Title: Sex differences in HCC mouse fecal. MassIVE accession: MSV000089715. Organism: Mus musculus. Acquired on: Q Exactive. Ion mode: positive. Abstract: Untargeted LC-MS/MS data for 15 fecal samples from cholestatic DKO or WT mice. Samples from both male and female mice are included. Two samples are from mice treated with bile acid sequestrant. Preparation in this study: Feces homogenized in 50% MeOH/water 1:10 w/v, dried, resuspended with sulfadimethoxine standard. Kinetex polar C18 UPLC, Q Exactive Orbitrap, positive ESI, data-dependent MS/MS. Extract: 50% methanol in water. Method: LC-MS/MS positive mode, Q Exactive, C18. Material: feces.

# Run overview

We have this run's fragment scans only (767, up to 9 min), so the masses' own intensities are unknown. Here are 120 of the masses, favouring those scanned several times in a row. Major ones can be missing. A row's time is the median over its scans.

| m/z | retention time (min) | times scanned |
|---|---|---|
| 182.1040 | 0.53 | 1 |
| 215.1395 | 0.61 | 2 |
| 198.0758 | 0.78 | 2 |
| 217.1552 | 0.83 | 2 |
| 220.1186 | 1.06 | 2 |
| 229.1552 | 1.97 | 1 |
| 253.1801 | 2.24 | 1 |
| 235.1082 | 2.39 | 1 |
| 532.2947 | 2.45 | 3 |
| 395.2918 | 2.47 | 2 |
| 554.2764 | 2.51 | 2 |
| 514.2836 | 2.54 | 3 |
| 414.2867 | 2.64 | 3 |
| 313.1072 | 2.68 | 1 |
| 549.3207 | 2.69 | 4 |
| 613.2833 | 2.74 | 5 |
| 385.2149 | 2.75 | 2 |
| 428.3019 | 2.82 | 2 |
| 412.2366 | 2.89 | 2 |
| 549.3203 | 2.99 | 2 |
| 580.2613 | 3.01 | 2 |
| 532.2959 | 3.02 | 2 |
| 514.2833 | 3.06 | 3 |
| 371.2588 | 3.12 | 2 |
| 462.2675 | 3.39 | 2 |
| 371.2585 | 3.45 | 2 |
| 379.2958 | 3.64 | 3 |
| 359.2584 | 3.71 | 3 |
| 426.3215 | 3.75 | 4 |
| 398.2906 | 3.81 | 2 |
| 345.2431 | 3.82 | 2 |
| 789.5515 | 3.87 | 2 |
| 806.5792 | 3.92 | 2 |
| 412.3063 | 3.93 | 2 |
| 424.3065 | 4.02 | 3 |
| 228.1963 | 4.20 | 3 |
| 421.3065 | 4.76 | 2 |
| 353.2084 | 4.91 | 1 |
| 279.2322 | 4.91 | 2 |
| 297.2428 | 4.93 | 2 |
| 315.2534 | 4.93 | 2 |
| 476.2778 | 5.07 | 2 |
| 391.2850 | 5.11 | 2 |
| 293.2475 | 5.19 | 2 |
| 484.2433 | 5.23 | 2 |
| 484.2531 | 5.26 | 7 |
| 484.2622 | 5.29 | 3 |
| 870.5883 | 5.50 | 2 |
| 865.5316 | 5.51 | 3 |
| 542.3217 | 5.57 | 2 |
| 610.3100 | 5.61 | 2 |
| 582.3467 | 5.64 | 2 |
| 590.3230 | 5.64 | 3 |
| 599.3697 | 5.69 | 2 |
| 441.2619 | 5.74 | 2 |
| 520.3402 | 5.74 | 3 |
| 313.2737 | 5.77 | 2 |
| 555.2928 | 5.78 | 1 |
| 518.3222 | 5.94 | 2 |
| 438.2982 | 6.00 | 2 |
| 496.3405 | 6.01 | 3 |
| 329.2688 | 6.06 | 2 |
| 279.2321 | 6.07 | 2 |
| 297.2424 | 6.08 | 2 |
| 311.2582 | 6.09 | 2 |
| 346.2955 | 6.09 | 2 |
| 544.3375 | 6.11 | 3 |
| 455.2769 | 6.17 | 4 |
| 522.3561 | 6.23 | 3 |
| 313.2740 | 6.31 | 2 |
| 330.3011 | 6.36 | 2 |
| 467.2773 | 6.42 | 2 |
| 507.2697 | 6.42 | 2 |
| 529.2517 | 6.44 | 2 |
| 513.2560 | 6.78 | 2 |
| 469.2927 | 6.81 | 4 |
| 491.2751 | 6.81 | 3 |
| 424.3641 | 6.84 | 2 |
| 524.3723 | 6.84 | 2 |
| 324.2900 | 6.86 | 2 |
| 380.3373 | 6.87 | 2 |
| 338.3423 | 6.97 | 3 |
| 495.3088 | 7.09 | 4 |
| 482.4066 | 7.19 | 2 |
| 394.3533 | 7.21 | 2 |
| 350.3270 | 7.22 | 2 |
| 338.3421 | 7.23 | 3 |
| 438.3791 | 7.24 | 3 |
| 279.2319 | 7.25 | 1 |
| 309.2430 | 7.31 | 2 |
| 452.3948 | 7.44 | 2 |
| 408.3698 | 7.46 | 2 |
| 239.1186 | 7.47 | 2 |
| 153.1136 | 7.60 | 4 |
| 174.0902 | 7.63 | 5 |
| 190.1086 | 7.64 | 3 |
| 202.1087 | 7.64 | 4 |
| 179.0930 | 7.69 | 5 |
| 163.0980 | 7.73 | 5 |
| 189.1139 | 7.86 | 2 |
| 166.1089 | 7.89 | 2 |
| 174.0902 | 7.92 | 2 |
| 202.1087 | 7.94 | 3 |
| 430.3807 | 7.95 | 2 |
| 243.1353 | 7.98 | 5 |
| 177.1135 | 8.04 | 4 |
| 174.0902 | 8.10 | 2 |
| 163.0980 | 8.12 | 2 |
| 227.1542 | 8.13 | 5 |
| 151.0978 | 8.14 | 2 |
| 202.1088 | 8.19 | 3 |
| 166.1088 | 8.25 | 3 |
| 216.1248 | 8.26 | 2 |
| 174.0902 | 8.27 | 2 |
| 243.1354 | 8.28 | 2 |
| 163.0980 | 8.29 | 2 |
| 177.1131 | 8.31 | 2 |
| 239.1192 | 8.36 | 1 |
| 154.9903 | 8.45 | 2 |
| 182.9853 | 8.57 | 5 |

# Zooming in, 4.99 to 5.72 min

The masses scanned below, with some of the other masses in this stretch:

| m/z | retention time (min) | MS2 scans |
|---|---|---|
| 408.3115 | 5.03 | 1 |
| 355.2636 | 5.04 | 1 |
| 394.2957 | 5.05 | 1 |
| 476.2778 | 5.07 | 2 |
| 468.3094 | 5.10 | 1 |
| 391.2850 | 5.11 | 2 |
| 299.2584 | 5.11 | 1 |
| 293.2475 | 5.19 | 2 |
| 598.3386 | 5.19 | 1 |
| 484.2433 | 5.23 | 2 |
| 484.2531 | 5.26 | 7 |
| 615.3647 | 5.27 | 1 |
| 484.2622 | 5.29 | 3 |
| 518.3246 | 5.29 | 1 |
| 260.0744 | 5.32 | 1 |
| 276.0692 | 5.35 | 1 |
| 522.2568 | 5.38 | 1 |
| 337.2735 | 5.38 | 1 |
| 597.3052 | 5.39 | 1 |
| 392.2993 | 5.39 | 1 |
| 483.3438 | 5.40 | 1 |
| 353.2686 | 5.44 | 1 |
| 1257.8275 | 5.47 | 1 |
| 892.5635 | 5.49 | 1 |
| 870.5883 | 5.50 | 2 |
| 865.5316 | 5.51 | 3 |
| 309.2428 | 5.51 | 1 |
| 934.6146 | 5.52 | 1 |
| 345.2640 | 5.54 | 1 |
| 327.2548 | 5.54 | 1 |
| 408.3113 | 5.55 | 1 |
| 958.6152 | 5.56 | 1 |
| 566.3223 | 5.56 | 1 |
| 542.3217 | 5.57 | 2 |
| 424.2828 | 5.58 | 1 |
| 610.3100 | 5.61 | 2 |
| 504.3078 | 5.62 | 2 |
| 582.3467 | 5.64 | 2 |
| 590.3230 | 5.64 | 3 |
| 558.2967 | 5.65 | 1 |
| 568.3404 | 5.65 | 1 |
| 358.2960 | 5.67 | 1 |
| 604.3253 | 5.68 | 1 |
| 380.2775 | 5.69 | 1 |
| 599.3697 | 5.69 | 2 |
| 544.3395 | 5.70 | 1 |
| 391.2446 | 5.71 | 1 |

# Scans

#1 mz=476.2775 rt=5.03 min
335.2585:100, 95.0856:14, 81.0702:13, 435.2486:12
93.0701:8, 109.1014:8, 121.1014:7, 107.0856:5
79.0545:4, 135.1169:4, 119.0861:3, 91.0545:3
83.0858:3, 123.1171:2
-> Level 3: LPE 18:3 | C23H42NO7P | [M+H]+.
Fragment ions: 335.2585 = C21H35O3+; 121.1014 = C9H13+; 109.1014 = C8H13+; 107.0856 = C8H11+; 95.0856 = C7H11+; 93.0701 = C7H9+; 81.0702 = C6H9+

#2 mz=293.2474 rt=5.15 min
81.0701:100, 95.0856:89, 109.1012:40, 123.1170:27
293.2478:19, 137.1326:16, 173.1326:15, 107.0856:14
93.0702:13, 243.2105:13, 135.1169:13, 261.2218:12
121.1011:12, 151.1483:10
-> Likely formula C19H32O2 ([M+H]+, ion C19H33O2+). Likely class: Fatty Acyls.
Fragment ions: 293.2478 = C19H33O2+ precursor; 261.2218 = C18H29O+; 243.2105 = C18H27+; 151.1483 = C11H19+; 137.1326 = C10H17+; 135.1169 = C10H15+; 123.1170 = C9H15+; 121.1011 = C9H13+; 109.1012 = C8H13+; 107.0856 = C8H11+; 95.0856 = C7H11+; 93.0702 = C7H9+; 81.0701 = C6H9+

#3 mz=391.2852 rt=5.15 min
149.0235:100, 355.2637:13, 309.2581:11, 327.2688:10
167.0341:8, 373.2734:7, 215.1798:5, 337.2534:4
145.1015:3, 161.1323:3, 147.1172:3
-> Tentative: 12-Ketolithocholic acid (C24H38O4, [M+H]+), CC(CCC(=O)O)C1CCC2C3CCC4CC(O)CCC4(C)C3CC(=O)C12C, or a close isomer. Belongs to Lipids and lipid-like molecules > Steroids and steroid derivatives.
Fragment ions: 373.2734 = C24H37O3+; 355.2637 = C24H35O2+; 337.2534 = C24H33O+; 327.2688 = C23H35O+; 309.2581 = C23H33+; 215.1798 = C16H23+; 167.0341 = C8H7O4+; 161.1323 = C12H17+; 149.0235 = C8H5O3+; 147.1172 = C11H15+; 145.1015 = C11H13+

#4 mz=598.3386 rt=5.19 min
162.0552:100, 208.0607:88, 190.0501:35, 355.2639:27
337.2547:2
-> Formula candidates: C34H48NO8+ 0.83. Under C34H48NO8+: fragment formulas: 355.2639 C24H35O2+, 208.0607 C10H10NO4+, 190.0501 C10H8NO3+, 162.0552 C9H8NO2+.

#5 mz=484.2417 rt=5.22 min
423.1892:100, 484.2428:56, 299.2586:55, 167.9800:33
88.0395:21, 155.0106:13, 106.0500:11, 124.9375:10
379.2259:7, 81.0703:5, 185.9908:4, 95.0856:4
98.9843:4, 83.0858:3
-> Fragments with one fitting formula: 106.0500 C3H8NO3+, 88.0395 C3H6NO2+.

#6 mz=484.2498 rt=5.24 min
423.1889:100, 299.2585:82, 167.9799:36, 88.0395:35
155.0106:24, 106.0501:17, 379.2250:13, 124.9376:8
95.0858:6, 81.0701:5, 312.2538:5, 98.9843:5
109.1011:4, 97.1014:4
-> Fragments with one fitting formula: 106.0501 C3H8NO3+, 95.0858 C7H11+, 88.0395 C3H6NO2+.

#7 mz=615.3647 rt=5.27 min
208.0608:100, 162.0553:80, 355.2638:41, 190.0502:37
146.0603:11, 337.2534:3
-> Ion formula probably C34H51N2O8+. Likely class: Steroids and steroid derivatives.
Fragment ions: 355.2638 = C24H35O2+; 208.0608 = C10H10NO4+; 190.0502 = C10H8NO3+; 162.0553 = C9H8NO2+; 146.0603 = C9H8NO+

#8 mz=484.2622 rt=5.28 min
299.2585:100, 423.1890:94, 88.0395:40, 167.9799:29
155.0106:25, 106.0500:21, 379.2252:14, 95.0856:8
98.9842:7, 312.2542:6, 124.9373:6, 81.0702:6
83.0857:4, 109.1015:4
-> Fragments with one fitting formula: 106.0500 C3H8NO3+, 95.0856 C7H11+, 88.0395 C3H6NO2+, 81.0702 C6H9+.

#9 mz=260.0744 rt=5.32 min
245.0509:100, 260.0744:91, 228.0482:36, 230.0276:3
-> Likely formula C14H13NO2S ([M+H]+, ion C14H14NO2S+).
Fragment ions: 260.0744 = C14H14NO2S+ precursor; 245.0509 = C13H11NO2S+•; 228.0482 = C13H10NOS+

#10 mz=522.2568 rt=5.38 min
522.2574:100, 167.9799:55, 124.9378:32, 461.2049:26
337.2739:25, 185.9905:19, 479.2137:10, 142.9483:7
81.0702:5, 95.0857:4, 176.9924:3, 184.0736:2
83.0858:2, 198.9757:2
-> Fragments with one fitting formula: 95.0857 C7H11+, 81.0702 C6H9+.

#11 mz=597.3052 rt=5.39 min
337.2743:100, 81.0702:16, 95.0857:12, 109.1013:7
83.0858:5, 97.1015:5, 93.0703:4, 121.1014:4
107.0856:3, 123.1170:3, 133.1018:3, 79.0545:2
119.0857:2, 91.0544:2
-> A weak lead: LPI 18:2, C27H49O12P, [M+H]+.
Fragment ions: 337.2743 = C21H37O3+; 109.1013 = C8H13+; 97.1015 = C7H13+; 95.0857 = C7H11+; 93.0703 = C7H9+; 83.0858 = C6H11+; 81.0702 = C6H9+

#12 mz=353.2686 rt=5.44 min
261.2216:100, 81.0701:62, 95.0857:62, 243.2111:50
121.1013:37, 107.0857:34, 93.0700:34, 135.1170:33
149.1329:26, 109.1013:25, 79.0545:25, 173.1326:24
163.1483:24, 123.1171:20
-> Lipid MG 18:3 (C21H36O4, [M+H]+); chains and positions are not fixed.
Fragment ions: 261.2216 = C18H29O+; 243.2111 = C18H27+; 173.1326 = C13H17+; 163.1483 = C12H19+; 149.1329 = C11H17+; 135.1170 = C10H15+; 123.1171 = C9H15+; 121.1013 = C9H13+; 109.1013 = C8H13+; 107.0857 = C8H11+; 95.0857 = C7H11+; 93.0700 = C7H9+; 81.0701 = C6H9+; 79.0545 = C6H7+

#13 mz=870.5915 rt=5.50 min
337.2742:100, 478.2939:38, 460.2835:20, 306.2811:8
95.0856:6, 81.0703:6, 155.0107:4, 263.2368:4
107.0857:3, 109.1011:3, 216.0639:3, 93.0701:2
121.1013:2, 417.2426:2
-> Fragments with one fitting formula: 95.0856 C7H11+, 81.0703 C6H9+.

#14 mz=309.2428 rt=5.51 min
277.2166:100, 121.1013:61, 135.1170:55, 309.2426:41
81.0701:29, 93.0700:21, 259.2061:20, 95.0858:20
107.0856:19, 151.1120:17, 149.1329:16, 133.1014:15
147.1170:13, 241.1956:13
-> Ion formula C19H33O3+; adduct and structure open. Likely class: Fatty Acyls.
Fragment ions: 309.2426 = C19H33O3+ precursor; 277.2166 = C18H29O2+; 259.2061 = C18H27O+; 241.1956 = C18H25+; 151.1120 = C10H15O+; 149.1329 = C11H17+; 147.1170 = C11H15+; 135.1170 = C10H15+; 133.1014 = C10H13+; 121.1013 = C9H13+; 107.0856 = C8H11+; 95.0858 = C7H11+; 93.0700 = C7H9+; 81.0701 = C6H9+

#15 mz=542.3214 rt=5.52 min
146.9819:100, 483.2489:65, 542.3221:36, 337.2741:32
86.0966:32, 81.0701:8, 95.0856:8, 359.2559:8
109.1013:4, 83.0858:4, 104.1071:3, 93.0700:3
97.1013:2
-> Ion formula C26H50NNaO7P+; adduct and structure open. Likely class: Glycerophospholipids.
Fragment ions: 542.3221 = C26H50NNaO7P+ precursor; 483.2489 = C23H41NaO7P+; 359.2559 = C21H36NaO3+; 337.2741 = C21H37O3+; 146.9819 = C2H5NaO4P+; 95.0856 = C7H11+; 86.0966 = C5H12N+; 81.0701 = C6H9+

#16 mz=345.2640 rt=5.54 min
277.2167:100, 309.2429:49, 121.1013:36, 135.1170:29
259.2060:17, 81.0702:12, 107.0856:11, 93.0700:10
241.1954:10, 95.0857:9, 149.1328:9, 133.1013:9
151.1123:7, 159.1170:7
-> A weak lead: FA 18:1;O3 methyl ester, C19H36O5, [M+H]+.
Fragment ions: 309.2429 = C19H33O3+; 277.2167 = C18H29O2+; 259.2060 = C18H27O+; 241.1954 = C18H25+; 159.1170 = C12H15+; 151.1123 = C10H15O+; 149.1328 = C11H17+; 135.1170 = C10H15+; 133.1013 = C10H13+; 121.1013 = C9H13+; 107.0856 = C8H11+; 95.0857 = C7H11+; 93.0700 = C7H9+; 81.0702 = C6H9+

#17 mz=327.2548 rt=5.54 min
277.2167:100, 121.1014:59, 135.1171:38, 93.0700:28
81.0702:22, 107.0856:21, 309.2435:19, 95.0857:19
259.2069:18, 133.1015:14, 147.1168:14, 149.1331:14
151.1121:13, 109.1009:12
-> Likely formula C19H34O4 ([M+H]+, ion C19H35O4+). Likely class: Fatty Acyls.
Fragment ions: 309.2435 = C19H33O3+; 277.2167 = C18H29O2+; 259.2069 = C18H27O+; 151.1121 = C10H15O+; 149.1331 = C11H17+; 147.1168 = C11H15+; 135.1171 = C10H15+; 133.1015 = C10H13+; 121.1014 = C9H13+; 109.1009 = C8H13+; 107.0856 = C8H11+; 95.0857 = C7H11+; 93.0700 = C7H9+; 81.0702 = C6H9+

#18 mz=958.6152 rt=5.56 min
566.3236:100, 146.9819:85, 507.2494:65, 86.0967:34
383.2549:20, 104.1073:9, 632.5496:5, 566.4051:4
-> Fragments with one fitting formula: 104.1073 C5H14NO+, 86.0967 C5H12N+. Often a marker: 86.0967 (leucine or isoleucine immonium); isomers are possible.

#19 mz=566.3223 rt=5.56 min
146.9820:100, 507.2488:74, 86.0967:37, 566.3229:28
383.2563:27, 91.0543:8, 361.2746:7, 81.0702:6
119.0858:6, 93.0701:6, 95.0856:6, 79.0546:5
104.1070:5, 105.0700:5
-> Likely formula C28H50NO7P ([M+Na]+, ion C28H50NNaO7P+). Likely class: Glycerophospholipids.
Fragment ions: 566.3229 = C28H50NNaO7P+ precursor; 507.2488 = C25H41NaO7P+; 361.2746 = C23H37O3+; 146.9820 = C2H5NaO4P+; 119.0858 = C9H11+; 105.0700 = C8H9+; 104.1070 = C5H14NO+; 95.0856 = C7H11+; 93.0701 = C7H9+; 91.0543 = C7H7+; 86.0967 = C5H12N+; 81.0702 = C6H9+; 79.0546 = C6H7+

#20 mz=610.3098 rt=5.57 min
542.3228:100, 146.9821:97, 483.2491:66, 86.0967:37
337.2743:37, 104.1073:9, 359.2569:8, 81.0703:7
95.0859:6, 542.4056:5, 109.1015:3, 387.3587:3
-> Fragments with one fitting formula: 104.1073 C5H14NO+, 95.0859 C7H11+, 86.0967 C5H12N+, 81.0703 C6H9+. Often a marker: 86.0967 (leucine or isoleucine immonium); isomers are possible.

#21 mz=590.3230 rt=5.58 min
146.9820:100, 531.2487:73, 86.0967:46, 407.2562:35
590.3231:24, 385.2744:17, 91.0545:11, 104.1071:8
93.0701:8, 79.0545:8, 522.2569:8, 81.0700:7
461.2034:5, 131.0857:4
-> A weak lead: LPC 22:6, C30H50NO7P, [M+Na]+.
Fragment ions: 590.3231 = C30H50NNaO7P+ precursor; 531.2487 = C27H41NaO7P+; 385.2744 = C25H37O3+; 146.9820 = C2H5NaO4P+; 131.0857 = C10H11+; 104.1071 = C5H14NO+; 93.0701 = C7H9+; 91.0545 = C7H7+; 86.0967 = C5H12N+; 81.0700 = C6H9+; 79.0545 = C6H7+

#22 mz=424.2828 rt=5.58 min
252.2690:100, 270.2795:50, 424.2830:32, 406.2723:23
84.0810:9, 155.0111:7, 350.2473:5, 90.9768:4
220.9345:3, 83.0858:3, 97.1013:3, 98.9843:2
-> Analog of LPE O-16:1; mass difference -14.0157, -CH2. So [M+H]+ of C20H42NO6P. Most simply one CH2 fewer (demethylated form or lower homolog), position undetermined.
Fragment ions: 424.2830 = C20H43NO6P+ precursor; 406.2723 = C20H41NO5P+; 350.2473 = C17H37NO4P+; 270.2795 = C17H36NO+; 252.2690 = C17H34N+; 155.0111 = C3H8O5P+; 98.9843 = H4O4P+; 97.1013 = C7H13+; 84.0810 = C5H10N+; 83.0858 = C6H11+

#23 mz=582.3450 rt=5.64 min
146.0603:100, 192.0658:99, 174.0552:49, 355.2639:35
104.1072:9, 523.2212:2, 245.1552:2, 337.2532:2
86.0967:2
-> Likely formula C34H47NO7 ([M+H]+, ion C34H48NO7+). Likely class: Steroids and steroid derivatives.
Chance of each structure for C34H47NO7 [M+H]+: 0.17 CC(CCC(=O)O)C1CCC2C3C(O)CC4CC(OC(=O)CC5C(=O)Nc6ccccc65)CCC4(C)C3CC(O)C12C (in silico); 0.83 something else
Fragment ions: 355.2639 = C24H35O2+; 192.0658 = C10H10NO3+; 174.0552 = C10H8NO2+; 146.0603 = C9H8NO+; 104.1072 = C5H14NO+

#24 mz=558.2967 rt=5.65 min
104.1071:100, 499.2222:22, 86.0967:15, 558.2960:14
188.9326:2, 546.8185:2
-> A weak lead: LPC 18:2, C26H50NO7P, [M+K]+.
Fragment ions: 558.2960 = C26H50KNO7P+ precursor; 499.2222 = C23H41KO7P+; 104.1071 = C5H14NO+; 86.0967 = C5H12N+

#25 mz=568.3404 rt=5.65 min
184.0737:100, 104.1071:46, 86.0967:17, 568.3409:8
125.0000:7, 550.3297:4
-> Appears at about the same time as scan 21, and the two masses fit one molecule, C30H50NO7P, as [M+Na]+ there and [M+H]+ here. [M+H]+ of LPC 22:6, C30H50NO7P (rule-based lipid annotation).
Fragment ions: 568.3409 = C30H51NO7P+ precursor; 184.0737 = C5H15NO4P+; 125.0000 = C2H6O4P+; 104.1071 = C5H14NO+; 86.0967 = C5H12N+

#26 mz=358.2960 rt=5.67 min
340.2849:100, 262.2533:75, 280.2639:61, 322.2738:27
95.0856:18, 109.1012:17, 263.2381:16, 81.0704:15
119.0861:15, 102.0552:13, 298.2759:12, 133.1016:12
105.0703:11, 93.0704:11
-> Ion formula C20H40NO4+; adduct and structure open.
Fragment ions: 340.2849 = C20H38NO3+; 322.2738 = C20H36NO2+; 280.2639 = C18H34NO+; 263.2381 = C18H31O+; 262.2533 = C18H32N+; 133.1016 = C10H13+; 119.0861 = C9H11+; 109.1012 = C8H13+; 105.0703 = C8H9+; 102.0552 = C4H8NO2+; 95.0856 = C7H11+; 93.0704 = C7H9+; 81.0704 = C6H9+

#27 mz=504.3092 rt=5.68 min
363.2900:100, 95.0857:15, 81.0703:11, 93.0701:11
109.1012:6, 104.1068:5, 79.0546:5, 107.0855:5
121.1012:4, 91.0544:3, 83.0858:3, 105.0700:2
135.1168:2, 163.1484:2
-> lysophosphatidylethanolamine; LPE 20:3; C25H46NO7P; [M+H]+.
Fragment ions: 363.2900 = C23H39O3+; 121.1012 = C9H13+; 109.1012 = C8H13+; 107.0855 = C8H11+; 95.0857 = C7H11+; 93.0701 = C7H9+; 81.0703 = C6H9+; 79.0546 = C6H7+

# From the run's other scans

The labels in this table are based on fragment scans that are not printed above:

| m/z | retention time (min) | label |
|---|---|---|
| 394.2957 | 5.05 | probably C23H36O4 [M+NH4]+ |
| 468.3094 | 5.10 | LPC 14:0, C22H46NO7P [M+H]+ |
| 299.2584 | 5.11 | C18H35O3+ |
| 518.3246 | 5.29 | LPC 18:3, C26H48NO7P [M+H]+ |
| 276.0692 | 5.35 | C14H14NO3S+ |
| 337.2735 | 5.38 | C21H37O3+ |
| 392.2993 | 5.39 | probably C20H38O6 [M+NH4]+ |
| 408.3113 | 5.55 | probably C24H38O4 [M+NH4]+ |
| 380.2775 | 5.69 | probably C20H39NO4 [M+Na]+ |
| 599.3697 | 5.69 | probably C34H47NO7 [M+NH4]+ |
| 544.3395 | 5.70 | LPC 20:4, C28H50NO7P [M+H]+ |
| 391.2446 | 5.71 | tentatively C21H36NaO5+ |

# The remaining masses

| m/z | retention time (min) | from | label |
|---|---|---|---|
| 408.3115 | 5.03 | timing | probably [M+NH4]+ of the molecule that gives 391.2850 (tentatively 12-Ketolithocholic acid or an isomer) |
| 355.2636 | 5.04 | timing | probably [M+H-2H2O]+ of the molecule that gives 391.2850 (tentatively 12-Ketolithocholic acid or an isomer) |
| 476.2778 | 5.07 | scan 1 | LPE 18:3, C23H42NO7P [M+H]+ |
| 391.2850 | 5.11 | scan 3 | tentatively 12-Ketolithocholic acid or an isomer, C24H38O4 [M+H]+ |
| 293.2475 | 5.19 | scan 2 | probably C19H32O2 [M+H]+ |
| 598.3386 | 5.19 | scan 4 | no label |
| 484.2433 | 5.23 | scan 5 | no label |
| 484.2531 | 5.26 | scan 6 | no label |
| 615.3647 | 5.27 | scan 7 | tentatively C34H51N2O8+ |
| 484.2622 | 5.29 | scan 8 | no label |
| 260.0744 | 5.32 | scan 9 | probably C14H13NO2S [M+H]+ |
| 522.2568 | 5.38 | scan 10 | no label |
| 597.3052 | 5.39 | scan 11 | tentatively LPI 18:2, C27H49O12P [M+H]+ |
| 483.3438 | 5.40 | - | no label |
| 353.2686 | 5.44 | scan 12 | MG 18:3, C21H36O4 [M+H]+ |
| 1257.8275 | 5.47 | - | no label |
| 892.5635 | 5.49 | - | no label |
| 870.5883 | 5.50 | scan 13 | no label |
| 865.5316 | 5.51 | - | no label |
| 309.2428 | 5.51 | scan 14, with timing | probably [M+H-2H2O]+ of the molecule that gives 345.2640 (tentatively FA 18:1;O3 methyl ester) |
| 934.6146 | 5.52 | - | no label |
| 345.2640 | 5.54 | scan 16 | tentatively FA 18:1;O3 methyl ester, C19H36O5 [M+H]+ |
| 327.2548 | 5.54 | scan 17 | probably C19H34O4 [M+H]+ |
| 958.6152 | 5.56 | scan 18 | no label |
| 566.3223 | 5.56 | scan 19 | probably C28H50NO7P [M+Na]+ |
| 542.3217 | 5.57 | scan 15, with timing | probably [M+Na]+ of the molecule that gives 558.2967 (tentatively LPC 18:2) |
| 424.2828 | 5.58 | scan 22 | probably C20H42NO6P [M+H]+ |
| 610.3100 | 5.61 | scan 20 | no label |
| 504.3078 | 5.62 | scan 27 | LPE 20:3, C25H46NO7P [M+H]+ |
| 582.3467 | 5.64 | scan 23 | probably C34H47NO7 [M+H]+ |
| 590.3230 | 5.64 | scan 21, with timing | probably [M+Na]+ of the molecule that gives 568.3404 (LPC 22:6) |
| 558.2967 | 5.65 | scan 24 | tentatively LPC 18:2, C26H50NO7P [M+K]+ |
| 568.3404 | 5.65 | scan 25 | LPC 22:6, C30H50NO7P [M+H]+ |
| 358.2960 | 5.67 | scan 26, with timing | probably [M+H]+ of the molecule that gives 380.2775 (C20H39NO4) |
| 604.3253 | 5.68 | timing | probably [M+Na]+ of the molecule that gives 599.3697 (C34H47NO7) |

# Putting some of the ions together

- At 5.11 min, 3 masses probably come from one molecule, tentatively 12-Ketolithocholic acid or an isomer (C24H38O4): 391.2850 [M+H]+, 408.3115 [M+NH4]+ and 355.2636 [M+H-2H2O]+.
- At 5.54 min, 2 masses probably come from one molecule, tentatively FA 18:1;O3 methyl ester (C19H36O5): 345.2640 [M+H]+ and 309.2428 [M+H-2H2O]+.
- At 5.65 min, 2 masses probably come from one molecule, tentatively LPC 18:2 (C26H50NO7P): 558.2967 [M+K]+ and 542.3217 [M+Na]+.
- At 5.65 min, 2 masses probably come from one molecule, LPC 22:6 (C30H50NO7P): 568.3404 [M+H]+ and 590.3230 [M+Na]+.
- At 5.69 min, 2 masses probably come from one molecule, C20H39NO4: 380.2775 [M+Na]+ and 358.2960 [M+H]+.
- At 5.69 min, 2 masses probably come from one molecule, C34H47NO7: 599.3697 [M+NH4]+ and 604.3253 [M+Na]+.